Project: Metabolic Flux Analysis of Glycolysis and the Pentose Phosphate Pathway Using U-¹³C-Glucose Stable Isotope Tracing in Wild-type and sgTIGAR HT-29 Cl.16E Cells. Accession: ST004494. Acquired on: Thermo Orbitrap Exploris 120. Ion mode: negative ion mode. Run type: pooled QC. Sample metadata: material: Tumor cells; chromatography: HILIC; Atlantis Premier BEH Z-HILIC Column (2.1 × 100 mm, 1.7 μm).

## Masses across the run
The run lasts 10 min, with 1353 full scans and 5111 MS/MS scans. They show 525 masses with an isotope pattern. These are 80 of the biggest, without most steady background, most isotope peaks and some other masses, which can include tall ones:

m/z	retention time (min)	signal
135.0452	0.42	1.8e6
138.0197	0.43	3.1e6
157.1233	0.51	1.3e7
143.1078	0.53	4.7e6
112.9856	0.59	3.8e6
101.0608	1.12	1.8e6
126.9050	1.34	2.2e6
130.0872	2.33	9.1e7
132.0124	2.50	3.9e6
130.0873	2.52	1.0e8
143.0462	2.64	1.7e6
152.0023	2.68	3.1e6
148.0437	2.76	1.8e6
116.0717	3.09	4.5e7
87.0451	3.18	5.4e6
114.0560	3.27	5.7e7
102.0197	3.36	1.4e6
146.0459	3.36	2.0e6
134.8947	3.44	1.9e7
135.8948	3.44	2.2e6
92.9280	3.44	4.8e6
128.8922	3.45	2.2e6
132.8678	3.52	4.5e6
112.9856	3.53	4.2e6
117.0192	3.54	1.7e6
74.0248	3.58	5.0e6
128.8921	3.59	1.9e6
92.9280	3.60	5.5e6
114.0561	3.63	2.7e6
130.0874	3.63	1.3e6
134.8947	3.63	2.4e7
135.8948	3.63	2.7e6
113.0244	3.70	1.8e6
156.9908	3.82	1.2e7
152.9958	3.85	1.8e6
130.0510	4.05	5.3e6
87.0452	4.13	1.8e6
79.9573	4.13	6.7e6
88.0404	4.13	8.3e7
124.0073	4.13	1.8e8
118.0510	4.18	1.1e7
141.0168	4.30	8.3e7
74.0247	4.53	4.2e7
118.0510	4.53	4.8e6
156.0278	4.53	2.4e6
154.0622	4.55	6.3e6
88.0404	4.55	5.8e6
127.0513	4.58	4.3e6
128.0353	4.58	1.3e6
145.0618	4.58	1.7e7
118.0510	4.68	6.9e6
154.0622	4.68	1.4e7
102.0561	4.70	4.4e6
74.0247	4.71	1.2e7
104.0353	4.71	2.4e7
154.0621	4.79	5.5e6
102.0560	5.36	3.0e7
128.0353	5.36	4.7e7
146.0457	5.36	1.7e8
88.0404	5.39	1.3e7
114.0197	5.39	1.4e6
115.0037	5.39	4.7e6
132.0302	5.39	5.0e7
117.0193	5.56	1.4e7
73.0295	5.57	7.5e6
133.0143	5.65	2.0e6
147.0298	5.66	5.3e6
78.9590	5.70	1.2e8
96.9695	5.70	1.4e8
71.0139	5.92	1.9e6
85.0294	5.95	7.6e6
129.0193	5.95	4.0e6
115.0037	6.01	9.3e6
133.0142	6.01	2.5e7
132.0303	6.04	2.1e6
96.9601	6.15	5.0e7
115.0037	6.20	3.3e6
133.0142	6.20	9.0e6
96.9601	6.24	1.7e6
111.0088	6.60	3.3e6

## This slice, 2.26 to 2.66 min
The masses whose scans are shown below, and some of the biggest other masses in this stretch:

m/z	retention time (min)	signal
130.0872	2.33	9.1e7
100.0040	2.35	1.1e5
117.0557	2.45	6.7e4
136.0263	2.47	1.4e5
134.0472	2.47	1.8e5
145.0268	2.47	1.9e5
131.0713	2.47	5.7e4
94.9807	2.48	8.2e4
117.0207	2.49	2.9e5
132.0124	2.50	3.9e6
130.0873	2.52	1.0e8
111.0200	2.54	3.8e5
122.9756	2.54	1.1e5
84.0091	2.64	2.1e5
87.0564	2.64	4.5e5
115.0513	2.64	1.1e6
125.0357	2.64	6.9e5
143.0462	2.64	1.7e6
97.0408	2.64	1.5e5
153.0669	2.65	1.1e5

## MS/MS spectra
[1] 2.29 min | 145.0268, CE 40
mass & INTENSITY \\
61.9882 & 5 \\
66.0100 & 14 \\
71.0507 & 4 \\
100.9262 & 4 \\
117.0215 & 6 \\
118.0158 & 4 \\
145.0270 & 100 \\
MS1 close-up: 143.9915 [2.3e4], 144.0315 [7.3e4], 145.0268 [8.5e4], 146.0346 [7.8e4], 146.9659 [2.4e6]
Composition C5HN6-; not identified further.

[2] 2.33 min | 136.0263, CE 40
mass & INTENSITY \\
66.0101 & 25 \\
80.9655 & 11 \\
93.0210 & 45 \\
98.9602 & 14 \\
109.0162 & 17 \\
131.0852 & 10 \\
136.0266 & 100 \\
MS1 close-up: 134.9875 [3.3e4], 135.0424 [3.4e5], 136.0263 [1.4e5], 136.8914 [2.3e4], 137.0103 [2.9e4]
C4H2N5O-; most likely C4H3N5O as [M-H]-. No structure assigned. Estimated probability 0.96.

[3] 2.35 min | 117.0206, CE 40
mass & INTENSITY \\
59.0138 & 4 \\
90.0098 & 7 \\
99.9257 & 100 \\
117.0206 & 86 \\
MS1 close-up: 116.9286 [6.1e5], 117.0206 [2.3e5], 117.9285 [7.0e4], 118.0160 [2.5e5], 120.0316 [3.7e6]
Composition C5HN4-; not identified further. Possibly formed in the source. The spectrum may be mixed.

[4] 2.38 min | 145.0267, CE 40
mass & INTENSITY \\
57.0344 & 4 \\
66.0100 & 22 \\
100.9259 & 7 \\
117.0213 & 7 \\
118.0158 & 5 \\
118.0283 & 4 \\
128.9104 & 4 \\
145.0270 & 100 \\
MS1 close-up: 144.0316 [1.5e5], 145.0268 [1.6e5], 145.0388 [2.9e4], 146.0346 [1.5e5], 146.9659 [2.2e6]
C5HN6-; most likely C5H2N6 as [M-H]-. No structure assigned.

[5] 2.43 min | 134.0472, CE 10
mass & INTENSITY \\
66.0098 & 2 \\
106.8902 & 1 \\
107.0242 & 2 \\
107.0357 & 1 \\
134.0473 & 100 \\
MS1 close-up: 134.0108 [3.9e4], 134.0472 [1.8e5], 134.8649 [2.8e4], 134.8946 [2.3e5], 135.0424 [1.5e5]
Composition C5H4N5-; not identified further. Estimated probability 1.00.

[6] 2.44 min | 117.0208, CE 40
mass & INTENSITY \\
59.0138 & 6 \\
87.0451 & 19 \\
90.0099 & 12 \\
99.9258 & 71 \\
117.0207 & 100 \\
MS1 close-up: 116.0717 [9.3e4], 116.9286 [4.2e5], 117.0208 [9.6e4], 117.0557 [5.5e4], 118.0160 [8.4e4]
Likely inorganic or metal-containing ion. A better scan would help confirm this. Estimated probability 0.78. The spectrum may be mixed.

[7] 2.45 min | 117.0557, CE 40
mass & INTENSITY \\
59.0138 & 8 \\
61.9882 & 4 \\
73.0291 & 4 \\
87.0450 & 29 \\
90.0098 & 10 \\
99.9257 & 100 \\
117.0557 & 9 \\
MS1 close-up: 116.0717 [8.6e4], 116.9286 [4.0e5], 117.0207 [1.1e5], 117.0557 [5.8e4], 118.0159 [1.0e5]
Composition C5H9O3-; not identified further. The spectrum may be mixed.

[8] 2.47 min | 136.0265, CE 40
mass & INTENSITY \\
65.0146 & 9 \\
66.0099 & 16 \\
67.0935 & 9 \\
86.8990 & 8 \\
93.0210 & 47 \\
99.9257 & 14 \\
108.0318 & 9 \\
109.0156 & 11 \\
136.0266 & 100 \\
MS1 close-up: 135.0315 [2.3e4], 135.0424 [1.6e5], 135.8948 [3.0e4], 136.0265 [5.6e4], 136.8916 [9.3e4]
C4H2N5O-; most likely C4H3N5O as [M-H]-. No structure assigned. Estimated probability 0.95.
Structure candidates for C4H3N5O [M-H]-, most likely first:
  0.05 5,7-dihydroimidazo[4,5-e][1,2,4]triazin-6-one, O=c1[nH]c2ncnnc2[nH]1
  0.04 4,7a-dihydrotriazolo[4,5-d]pyrimidin-5-one, O=C1N=CC2N=NN=C2N1
  0.04 6H-[1,2,4]triazolo[1,5-a][1,3,5]triazin-7-one, O=c1[nH]cnc2ncnn12
  0.87 other

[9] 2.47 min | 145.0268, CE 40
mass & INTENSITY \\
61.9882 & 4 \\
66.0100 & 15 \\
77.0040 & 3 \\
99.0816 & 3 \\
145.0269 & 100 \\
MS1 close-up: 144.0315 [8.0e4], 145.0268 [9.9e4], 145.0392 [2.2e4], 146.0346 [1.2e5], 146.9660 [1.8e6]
Composition C5HN6-; not identified further. A better scan would help confirm this.

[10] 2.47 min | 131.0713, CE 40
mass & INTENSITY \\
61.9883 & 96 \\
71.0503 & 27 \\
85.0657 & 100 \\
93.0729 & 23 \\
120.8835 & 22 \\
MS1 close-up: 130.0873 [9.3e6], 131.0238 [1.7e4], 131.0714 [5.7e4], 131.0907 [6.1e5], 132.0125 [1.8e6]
Composition C6H11O3-; not identified further. The spectrum may be mixed.

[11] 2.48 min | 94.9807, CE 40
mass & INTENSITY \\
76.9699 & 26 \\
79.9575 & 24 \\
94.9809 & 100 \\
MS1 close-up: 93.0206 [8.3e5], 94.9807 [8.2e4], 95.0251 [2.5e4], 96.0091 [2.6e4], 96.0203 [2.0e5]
CH3O3S-; most likely CH4O3S as [M-H]-. No structure assigned. Estimated probability 0.98.
Structure candidates for CH4O3S [M-H]-, most likely first:
  0.46 Methanesulfonic acid, CS(=O)(=O)O
  0.03 O=[SH](O)=CO
  0.51 other

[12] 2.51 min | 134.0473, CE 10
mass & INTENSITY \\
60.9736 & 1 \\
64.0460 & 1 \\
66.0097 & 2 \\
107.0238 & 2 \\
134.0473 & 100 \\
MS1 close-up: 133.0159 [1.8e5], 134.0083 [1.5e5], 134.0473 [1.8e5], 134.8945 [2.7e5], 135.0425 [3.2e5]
Composition C5H4N5-; not identified further. Estimated probability 0.99.

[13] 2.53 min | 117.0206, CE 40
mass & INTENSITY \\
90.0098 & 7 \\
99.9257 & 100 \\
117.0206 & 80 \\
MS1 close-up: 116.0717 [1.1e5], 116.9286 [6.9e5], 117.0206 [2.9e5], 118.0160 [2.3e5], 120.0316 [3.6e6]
Likely inorganic or metal-containing ion. Estimated probability 0.80. The spectrum may be mixed.

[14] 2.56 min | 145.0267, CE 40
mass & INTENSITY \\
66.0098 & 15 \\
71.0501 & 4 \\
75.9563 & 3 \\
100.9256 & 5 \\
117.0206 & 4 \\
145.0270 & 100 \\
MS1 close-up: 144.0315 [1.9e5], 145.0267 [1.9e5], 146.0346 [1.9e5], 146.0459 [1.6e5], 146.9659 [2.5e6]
Tentative composition C5HN6-.

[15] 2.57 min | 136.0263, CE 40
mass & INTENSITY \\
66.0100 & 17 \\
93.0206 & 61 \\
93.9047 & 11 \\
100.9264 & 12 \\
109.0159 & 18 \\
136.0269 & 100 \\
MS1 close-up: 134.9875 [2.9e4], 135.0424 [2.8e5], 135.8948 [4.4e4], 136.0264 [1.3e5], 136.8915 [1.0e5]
C4H2N5O-; most likely C4H3N5O as [M-H]-. No structure assigned. Estimated probability 0.97.

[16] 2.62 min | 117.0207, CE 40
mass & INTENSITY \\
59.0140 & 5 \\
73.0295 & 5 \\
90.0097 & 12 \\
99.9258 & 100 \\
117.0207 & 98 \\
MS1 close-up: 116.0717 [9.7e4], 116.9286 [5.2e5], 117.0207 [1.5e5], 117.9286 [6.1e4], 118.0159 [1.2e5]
Likely inorganic or metal-containing ion. Estimated probability 0.80. The spectrum may be mixed.

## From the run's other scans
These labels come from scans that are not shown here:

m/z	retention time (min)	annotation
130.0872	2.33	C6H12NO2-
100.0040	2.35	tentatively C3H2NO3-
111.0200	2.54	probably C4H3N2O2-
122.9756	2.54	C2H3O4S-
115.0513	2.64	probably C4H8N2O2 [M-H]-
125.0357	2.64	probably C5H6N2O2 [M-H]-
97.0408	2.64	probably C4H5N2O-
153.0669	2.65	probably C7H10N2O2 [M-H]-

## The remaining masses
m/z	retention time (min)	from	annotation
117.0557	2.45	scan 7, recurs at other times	probably C5H9O3- (the spectrum may be mixed) (perhaps background, or a peak's tail)
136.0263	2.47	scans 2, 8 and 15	probably C4H3N5O [M-H]-
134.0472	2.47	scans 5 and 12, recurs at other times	C5H4N5- (perhaps background, or a peak's tail)
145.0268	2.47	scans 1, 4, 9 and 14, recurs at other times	probably C5H2N6 [M-H]- (perhaps background, or a peak's tail)
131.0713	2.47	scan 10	probably C6H11O3- (the spectrum may be mixed)
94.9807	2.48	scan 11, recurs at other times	probably CH4O3S [M-H]- (perhaps background, or a peak's tail)
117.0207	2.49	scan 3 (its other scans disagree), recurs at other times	probably C5HN4- (the spectrum may be mixed) (perhaps background, or a peak's tail)
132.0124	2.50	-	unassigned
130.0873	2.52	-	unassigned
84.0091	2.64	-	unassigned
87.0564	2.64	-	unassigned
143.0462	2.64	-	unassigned